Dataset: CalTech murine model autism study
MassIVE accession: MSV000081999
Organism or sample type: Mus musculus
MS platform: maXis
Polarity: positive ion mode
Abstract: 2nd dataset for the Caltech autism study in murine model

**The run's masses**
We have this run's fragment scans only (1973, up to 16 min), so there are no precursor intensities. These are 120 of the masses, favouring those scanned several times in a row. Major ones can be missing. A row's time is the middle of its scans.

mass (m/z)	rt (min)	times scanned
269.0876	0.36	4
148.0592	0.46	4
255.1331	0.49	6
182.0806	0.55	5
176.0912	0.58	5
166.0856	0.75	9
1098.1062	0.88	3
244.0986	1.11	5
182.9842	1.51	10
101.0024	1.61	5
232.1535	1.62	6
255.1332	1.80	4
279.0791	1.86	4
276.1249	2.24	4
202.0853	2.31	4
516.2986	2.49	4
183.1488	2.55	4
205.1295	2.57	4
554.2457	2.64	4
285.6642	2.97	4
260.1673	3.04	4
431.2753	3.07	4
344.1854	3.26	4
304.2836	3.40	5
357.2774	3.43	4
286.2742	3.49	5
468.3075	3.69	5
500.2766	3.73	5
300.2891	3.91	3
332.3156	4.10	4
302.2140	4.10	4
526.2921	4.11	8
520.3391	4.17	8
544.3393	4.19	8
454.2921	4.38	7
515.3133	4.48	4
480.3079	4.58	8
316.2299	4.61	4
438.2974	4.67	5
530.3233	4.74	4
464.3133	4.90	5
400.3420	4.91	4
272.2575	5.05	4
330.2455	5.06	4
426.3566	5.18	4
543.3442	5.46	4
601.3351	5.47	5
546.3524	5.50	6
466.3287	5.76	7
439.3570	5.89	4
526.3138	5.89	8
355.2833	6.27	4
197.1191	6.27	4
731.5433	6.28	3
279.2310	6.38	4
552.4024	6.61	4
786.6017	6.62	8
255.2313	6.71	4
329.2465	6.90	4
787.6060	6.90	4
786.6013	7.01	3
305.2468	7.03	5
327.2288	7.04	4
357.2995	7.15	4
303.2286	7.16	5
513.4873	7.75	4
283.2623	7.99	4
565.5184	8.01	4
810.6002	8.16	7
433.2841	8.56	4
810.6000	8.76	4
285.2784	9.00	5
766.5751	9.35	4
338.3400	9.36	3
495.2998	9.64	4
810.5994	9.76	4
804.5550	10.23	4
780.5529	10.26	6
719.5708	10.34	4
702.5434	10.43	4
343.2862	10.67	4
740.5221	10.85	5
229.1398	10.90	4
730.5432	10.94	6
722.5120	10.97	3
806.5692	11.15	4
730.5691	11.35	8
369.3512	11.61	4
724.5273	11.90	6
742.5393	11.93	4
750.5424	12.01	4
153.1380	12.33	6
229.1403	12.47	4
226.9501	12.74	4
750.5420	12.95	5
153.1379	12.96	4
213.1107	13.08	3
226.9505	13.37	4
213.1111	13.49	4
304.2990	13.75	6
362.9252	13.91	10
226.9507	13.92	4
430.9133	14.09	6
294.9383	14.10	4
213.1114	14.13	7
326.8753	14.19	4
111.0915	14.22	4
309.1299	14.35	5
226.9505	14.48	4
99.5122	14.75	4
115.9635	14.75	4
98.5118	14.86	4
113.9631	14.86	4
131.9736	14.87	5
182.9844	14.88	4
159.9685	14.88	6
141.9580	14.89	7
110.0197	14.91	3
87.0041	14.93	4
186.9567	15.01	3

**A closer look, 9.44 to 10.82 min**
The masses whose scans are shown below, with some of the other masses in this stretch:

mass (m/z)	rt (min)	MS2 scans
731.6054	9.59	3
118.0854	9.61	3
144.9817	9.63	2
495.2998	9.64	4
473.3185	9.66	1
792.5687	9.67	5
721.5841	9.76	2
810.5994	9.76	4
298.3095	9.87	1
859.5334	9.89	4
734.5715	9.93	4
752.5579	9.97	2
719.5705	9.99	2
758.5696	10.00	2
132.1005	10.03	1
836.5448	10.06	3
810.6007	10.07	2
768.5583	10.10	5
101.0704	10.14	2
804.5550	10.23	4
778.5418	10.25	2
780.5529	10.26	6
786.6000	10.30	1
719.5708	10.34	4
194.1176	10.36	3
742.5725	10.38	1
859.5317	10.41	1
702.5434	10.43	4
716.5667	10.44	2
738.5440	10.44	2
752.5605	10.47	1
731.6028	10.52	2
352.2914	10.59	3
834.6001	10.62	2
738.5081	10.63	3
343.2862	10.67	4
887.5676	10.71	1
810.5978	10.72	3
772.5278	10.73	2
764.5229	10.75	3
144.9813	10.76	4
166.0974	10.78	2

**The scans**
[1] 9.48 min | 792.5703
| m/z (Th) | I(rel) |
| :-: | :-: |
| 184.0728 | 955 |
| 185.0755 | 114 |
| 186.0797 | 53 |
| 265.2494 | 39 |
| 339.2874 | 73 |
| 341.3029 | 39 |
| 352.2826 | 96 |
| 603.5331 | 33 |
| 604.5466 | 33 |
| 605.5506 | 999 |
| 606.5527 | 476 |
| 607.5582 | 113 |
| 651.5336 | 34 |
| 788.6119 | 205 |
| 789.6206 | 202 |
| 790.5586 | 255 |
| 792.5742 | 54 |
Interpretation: A weak lead: PC 34:1;O2, C42H82NO10P, [M+H]+. This scan alone may not settle the call. Estimated probability 0.63.
Peak formulas, by exact mass:
  184.0728 = C5H15NO4P+
  339.2874 = C21H39O3+
  352.2826 = C21H38NO3+
  605.5506 = C39H73O4+
  792.5742 = C42H83NO10P+ (precursor)

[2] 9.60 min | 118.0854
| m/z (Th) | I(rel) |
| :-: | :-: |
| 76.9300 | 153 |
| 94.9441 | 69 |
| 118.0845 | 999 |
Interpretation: The ion is C5H12NO2+. This scan alone may not settle the call.

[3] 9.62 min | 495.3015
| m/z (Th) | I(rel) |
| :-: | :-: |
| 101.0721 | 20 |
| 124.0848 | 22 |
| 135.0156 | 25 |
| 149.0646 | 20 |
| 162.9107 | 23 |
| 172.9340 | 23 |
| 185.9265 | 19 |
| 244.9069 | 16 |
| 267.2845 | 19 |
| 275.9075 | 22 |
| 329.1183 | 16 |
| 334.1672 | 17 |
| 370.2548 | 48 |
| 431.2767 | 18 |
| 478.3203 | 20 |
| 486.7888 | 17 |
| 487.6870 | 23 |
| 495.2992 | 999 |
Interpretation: Tentative composition C29H45NaO3P+. Another ion of the same compound would help confirm this.

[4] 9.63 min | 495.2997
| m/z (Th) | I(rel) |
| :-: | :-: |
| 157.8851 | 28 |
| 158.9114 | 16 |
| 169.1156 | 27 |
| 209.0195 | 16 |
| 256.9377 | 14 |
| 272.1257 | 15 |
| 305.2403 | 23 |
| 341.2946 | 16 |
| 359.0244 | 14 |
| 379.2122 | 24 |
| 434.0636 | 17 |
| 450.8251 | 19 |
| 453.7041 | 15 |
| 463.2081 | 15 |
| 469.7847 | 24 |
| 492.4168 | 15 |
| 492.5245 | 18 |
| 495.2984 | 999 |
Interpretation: The ion is C29H45NaO3P+. Another ion of the same compound would help confirm this.

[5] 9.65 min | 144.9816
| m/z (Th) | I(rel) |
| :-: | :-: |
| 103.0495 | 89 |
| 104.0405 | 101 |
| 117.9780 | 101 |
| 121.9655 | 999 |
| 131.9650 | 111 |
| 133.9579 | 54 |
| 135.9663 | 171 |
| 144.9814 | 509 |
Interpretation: Tentative composition C5H2N2NaS+. This scan alone may not settle the call. Much of the strong signal is not assigned to this ion.

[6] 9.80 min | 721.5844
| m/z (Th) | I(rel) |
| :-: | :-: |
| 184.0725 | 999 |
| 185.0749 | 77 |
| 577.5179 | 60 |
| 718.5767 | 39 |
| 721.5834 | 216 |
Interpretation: Likely formula C39H81N2O7P ([M+H]+, ion C39H82N2O7P+). Estimated probability 0.84.
Peak formulas, by exact mass:
  184.0725 = C5H15NO4P+
  721.5834 = C39H82N2O7P+ (precursor)

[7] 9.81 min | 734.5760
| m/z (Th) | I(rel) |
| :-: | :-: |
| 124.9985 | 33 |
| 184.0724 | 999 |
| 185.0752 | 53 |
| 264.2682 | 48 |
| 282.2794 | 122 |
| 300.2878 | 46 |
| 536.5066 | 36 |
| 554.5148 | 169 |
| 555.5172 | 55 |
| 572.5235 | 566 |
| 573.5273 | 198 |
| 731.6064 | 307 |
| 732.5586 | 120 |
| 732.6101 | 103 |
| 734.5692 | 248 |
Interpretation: Neutral losses: C6H10O5 to 572.5235, C6H12O6 to 554.5148.

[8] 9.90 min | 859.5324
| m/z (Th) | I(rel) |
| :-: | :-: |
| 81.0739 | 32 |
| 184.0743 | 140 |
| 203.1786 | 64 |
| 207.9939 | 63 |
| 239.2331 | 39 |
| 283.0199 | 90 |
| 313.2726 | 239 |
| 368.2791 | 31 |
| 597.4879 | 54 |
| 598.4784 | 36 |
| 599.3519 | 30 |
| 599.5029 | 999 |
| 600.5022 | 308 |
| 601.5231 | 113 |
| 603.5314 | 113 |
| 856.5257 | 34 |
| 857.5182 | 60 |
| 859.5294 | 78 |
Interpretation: Likely formula C45H79O13P ([M+H]+, ion C45H80O13P+). Estimated probability 0.75. Likely class: Glycerophospholipids.
Peak formulas, by exact mass:
  203.1786 = C15H23+
  283.0199 = C8H12O9P+
  313.2726 = C19H37O3+
  599.5029 = C39H67O4+
  603.5314 = C39H71O4+
  859.5294 = C45H80O13P+ (precursor)

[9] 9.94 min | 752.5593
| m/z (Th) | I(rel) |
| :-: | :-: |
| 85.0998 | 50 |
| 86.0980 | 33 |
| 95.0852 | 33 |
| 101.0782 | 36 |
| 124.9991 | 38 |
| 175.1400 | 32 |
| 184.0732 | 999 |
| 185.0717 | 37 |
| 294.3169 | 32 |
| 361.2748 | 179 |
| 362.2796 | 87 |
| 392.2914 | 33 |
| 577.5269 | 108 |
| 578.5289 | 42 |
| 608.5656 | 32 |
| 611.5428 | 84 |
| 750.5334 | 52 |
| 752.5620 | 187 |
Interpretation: Tentative composition C43H79NO7P+. Estimated probability 0.83. Likely class: Glycerophospholipids.
Peak formulas, by exact mass:
  85.0998 = C6H13+
  184.0732 = C5H15NO4P+
  577.5269 = C34H74O4P+
  611.5428 = C41H71O3+
  752.5620 = C43H79NO7P+ (precursor)

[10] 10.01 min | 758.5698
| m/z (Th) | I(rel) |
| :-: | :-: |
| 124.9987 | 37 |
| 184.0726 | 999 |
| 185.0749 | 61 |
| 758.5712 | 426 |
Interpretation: A weak lead: PC 34:2, C42H80NO8P, [M+H]+. Estimated probability 0.54.
Peak formulas, by exact mass:
  184.0726 = C5H15NO4P+

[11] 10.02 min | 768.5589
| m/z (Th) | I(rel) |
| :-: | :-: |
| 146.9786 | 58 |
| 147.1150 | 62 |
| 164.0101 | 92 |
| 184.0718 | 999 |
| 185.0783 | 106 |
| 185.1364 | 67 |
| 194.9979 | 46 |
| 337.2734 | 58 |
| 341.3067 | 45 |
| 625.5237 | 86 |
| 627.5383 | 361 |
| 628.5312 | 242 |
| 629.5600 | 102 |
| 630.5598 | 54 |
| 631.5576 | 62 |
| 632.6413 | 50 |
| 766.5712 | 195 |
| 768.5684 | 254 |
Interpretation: Tentative composition C43H79NO8P+. Estimated probability 0.59. Likely class: Glycerophospholipids.
Peak formulas, by exact mass:
  164.0101 = C4H7NO4P+
  184.0718 = C5H15NO4P+
  337.2734 = C21H37O3+
  628.5312 = C40H70NO4+

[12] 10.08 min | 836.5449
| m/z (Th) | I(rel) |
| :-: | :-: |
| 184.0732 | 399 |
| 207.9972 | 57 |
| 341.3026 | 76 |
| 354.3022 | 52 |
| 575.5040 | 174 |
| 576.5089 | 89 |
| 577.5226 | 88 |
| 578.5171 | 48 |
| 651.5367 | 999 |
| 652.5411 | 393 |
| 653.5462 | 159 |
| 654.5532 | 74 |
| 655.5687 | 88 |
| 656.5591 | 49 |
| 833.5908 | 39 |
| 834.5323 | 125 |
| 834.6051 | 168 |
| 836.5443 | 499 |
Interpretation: The ion is C46H79NO10P+.

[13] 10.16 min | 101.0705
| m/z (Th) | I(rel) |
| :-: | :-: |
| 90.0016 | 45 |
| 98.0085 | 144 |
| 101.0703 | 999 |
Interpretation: Likely formula C4H8N2O ([M+H]+, ion C4H9N2O+).

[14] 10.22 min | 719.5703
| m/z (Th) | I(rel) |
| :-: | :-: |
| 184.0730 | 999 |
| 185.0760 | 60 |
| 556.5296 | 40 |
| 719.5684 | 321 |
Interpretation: Likely formula C39H79N2O7P ([M+H]+, ion C39H80N2O7P+). Estimated probability 0.90.
Peak formulas, by exact mass:
  184.0730 = C5H15NO4P+
  556.5296 = C34H70NO4+
  719.5684 = C39H80N2O7P+ (precursor)

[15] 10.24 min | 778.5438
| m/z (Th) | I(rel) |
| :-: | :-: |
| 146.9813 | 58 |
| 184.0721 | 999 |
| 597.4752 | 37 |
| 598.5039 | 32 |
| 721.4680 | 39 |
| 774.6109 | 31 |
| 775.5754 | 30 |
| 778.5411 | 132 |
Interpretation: Likely formula C44H76NO8P ([M+H]+, ion C44H77NO8P+). Estimated probability 0.76. Likely class: Glycerophospholipids. This scan alone may not settle the call.
Peak formulas, by exact mass:
  184.0721 = C5H15NO4P+
  778.5411 = C44H77NO8P+ (precursor)

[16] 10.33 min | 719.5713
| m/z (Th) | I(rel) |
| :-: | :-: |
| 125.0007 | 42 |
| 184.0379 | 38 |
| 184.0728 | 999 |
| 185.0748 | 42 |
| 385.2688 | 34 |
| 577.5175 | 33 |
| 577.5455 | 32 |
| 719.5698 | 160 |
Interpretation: Likely formula C39H79N2O7P ([M+H]+, ion C39H80N2O7P+). Estimated probability 0.89.
Peak formulas, by exact mass:
  125.0007 = C2H6O4P+
  184.0728 = C5H15NO4P+
  719.5698 = C39H80N2O7P+ (precursor)

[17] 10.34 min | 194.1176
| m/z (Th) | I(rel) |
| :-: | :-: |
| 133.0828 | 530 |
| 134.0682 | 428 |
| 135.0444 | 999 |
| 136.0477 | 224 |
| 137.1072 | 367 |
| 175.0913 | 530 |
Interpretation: Neutral losses: C3H9N to 135.0444. Fragments with one fitting formula: 137.1072 C8H13N2+.

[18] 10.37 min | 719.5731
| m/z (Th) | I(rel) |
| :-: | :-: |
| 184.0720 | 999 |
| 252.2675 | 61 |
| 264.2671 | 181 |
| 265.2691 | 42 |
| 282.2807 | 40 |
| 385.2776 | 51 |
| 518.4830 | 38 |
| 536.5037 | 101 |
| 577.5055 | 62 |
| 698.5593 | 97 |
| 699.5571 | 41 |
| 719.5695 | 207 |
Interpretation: Likely formula C39H79N2O7P ([M+H]+, ion C39H80N2O7P+). This scan alone may not settle the call. Estimated probability 0.85.
Peak formulas, by exact mass:
  184.0720 = C5H15NO4P+
  252.2675 = C17H34N+
  264.2671 = C18H34N+
  536.5037 = C34H66NO3+
  719.5695 = C39H80N2O7P+ (precursor)

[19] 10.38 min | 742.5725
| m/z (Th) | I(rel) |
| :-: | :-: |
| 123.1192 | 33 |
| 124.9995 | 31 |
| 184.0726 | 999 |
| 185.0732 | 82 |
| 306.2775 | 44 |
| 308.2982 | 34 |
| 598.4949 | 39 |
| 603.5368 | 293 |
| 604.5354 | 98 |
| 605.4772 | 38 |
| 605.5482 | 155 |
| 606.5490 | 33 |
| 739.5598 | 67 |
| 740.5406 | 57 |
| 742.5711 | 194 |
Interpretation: Lipid: PC O-34:3 (C42H80NO7P, [M+H]+).
Peak formulas, by exact mass:
  184.0726 = C5H15NO4P+
  306.2775 = C20H36NO+
  603.5368 = C39H71O4+
  605.5482 = C39H73O4+
  742.5711 = C42H81NO7P+ (precursor)

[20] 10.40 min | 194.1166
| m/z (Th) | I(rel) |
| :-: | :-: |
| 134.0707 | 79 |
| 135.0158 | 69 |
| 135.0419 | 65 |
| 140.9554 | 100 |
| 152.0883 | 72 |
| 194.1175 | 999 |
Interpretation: Tentative composition C11H16NO2+. This scan alone may not settle the call.

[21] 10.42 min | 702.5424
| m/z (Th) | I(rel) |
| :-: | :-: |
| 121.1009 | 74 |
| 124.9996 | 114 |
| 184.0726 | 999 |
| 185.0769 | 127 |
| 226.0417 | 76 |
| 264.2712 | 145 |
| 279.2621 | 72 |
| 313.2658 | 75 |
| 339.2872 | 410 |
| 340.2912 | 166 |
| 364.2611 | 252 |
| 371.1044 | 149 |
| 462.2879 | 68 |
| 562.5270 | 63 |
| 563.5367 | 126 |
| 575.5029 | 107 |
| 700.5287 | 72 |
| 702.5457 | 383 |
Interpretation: Tentative composition C39H77NO7P+. Estimated probability 0.80. Likely class: Glycerophospholipids.
Peak formulas, by exact mass:
  121.1009 = C9H13+
  124.9996 = C2H6O4P+
  184.0726 = C5H15NO4P+
  339.2872 = C21H39O3+
  562.5270 = C33H73NO3P+
  563.5367 = C37H71O3+
  575.5029 = C37H67O4+
  702.5457 = C39H77NO7P+ (precursor)

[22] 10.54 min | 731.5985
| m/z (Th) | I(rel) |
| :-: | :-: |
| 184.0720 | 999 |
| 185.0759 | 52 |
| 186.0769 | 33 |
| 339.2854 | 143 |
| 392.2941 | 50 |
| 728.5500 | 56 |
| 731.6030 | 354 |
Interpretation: The ion is C41H84N2O6P+. Estimated probability 1.00.
Peak formulas, by exact mass:
  184.0720 = C5H15NO4P+
  731.6030 = C41H84N2O6P+ (precursor)

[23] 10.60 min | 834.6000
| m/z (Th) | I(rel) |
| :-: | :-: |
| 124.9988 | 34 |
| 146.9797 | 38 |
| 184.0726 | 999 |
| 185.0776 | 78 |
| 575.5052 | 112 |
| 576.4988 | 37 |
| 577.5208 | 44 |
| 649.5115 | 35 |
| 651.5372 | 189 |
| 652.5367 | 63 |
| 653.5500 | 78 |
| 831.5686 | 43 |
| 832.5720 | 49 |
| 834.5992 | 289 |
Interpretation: Lipid PC 40:6 (C48H84NO8P, [M+H]+); chains and positions are not fixed. Estimated probability 0.93.
Peak formulas, by exact mass:
  184.0726 = C5H15NO4P+
  651.5372 = C43H71O4+
  652.5367 = C39H75NO4P+
  834.5992 = C48H85NO8P+ (precursor)

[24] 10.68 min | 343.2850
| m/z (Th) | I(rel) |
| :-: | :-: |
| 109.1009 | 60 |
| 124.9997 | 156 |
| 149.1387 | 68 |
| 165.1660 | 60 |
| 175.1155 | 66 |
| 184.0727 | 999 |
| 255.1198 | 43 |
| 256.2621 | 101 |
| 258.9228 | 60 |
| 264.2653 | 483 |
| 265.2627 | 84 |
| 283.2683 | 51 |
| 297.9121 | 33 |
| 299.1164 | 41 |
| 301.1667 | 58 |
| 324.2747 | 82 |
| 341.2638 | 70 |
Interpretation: Fragments with one fitting formula: 109.1009 C8H13+.

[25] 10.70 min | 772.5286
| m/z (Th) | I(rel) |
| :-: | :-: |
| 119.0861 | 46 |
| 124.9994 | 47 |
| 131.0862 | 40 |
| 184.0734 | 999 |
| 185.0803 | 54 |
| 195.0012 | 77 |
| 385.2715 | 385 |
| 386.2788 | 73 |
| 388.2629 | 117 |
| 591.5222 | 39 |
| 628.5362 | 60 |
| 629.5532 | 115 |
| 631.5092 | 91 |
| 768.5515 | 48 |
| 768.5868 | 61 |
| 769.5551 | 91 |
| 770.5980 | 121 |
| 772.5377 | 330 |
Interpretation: Tentative composition C45H75NO7P+. Estimated probability 0.82.
Peak formulas, by exact mass:
  119.0861 = C9H11+
  124.9994 = C2H6O4P+
  131.0862 = C10H11+
  184.0734 = C5H15NO4P+
  185.0803 = C9H13O4+
  386.2788 = C21H41NO3P+
  631.5092 = C43H67O3+

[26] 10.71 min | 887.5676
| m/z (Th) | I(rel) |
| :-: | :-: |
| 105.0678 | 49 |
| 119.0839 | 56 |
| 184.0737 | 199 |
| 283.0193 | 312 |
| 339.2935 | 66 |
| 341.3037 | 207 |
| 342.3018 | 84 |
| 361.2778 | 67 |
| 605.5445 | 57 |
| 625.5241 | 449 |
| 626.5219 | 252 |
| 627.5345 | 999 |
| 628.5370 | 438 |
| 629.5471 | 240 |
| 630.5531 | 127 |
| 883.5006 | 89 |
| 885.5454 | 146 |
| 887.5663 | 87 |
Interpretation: Likely formula C47H83O13P ([M+H]+, ion C47H84O13P+). Estimated probability 0.72. Likely class: Glycerophospholipids.
Peak formulas, by exact mass:
  119.0839 = C9H11+
  283.0193 = C8H12O9P+
  341.3037 = C21H41O3+
  627.5345 = C41H71O4+
  629.5471 = C41H73O4+
  887.5663 = C47H84O13P+ (precursor)

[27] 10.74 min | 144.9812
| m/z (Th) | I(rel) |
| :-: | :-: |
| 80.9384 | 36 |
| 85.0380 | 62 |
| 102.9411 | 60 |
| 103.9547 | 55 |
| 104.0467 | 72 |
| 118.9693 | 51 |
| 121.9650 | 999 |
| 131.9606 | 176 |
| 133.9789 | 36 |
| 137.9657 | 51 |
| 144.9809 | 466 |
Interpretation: Tentative composition C2H7ClO3P+. This scan alone may not settle the call. Much of the strong signal is not assigned to this ion.

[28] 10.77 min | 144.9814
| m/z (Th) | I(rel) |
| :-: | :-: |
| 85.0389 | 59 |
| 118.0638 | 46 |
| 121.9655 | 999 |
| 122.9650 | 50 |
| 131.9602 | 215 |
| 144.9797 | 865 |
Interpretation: Tentative composition C2H7ClO3P+. This scan alone may not settle the call. Much of the strong signal is not assigned to this ion.

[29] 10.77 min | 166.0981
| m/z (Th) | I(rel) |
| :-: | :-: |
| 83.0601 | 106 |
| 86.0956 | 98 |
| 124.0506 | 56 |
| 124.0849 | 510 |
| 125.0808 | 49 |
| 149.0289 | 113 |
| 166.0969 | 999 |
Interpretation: Tentative composition C8H12N3O+. This scan alone may not settle the call.

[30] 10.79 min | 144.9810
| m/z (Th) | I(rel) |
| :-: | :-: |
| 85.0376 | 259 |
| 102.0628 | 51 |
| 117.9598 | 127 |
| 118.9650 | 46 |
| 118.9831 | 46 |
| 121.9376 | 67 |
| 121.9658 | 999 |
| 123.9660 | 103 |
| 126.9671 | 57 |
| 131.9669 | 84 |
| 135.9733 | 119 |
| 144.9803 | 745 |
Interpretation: Tentative composition C2H7ClO3P+. This scan alone may not settle the call. Much of the strong signal is not assigned to this ion.

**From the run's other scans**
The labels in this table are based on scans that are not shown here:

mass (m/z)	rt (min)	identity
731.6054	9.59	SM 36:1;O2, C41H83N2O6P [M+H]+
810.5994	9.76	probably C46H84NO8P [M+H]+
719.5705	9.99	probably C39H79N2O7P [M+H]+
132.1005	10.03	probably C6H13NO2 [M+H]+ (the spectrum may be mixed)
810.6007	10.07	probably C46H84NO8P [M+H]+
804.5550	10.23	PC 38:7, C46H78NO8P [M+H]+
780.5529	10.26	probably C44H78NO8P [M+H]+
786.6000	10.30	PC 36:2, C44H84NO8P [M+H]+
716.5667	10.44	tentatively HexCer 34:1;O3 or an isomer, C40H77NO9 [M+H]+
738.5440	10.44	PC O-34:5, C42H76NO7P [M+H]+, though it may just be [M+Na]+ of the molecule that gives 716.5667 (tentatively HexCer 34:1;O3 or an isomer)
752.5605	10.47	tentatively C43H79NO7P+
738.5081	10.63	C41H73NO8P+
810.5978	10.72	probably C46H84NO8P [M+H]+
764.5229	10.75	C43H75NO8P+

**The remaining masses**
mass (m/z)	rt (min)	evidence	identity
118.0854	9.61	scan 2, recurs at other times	probably C5H12NO2+ (perhaps background, or a peak's tail)
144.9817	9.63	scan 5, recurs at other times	tentatively C5H2N2NaS+ (the spectrum may be mixed) (perhaps background, or a peak's tail)
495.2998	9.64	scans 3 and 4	tentatively C29H45NaO3P+
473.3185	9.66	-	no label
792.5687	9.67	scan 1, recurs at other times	tentatively PC 34:1;O2, C42H82NO10P [M+H]+ (perhaps background, or a peak's tail)
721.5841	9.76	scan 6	probably C39H81N2O7P [M+H]+
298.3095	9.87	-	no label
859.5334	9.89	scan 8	probably C45H79O13P [M+H]+
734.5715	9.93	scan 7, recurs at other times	no label (perhaps background, or a peak's tail)
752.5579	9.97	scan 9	tentatively C43H79NO7P+
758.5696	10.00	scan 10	tentatively PC 34:2, C42H80NO8P [M+H]+
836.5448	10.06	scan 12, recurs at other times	probably C46H79NO10P+ (perhaps background, or a peak's tail)
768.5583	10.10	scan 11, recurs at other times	tentatively C43H79NO8P+ (perhaps background, or a peak's tail)
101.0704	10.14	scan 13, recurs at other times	probably C4H8N2O [M+H]+ (perhaps background, or a peak's tail)
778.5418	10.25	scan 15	probably C44H76NO8P [M+H]+
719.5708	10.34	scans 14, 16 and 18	probably C39H79N2O7P [M+H]+
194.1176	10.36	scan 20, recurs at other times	tentatively C11H16NO2+ (perhaps background, or a peak's tail)
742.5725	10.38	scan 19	PC O-34:3, C42H80NO7P [M+H]+
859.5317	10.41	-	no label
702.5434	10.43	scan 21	tentatively C39H77NO7P+
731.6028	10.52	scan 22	C41H84N2O6P+
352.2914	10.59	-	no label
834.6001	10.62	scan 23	PC 40:6, C48H84NO8P [M+H]+
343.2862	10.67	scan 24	no label
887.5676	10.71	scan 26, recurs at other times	probably C47H83O13P [M+H]+ (perhaps background, or a peak's tail)
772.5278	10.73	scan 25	tentatively C45H75NO7P+
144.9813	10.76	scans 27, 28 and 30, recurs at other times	tentatively C2H7ClO3P+ (the spectrum may be mixed) (perhaps background, or a peak's tail)
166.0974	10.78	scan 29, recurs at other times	tentatively C8H12N3O+ (perhaps background, or a peak's tail)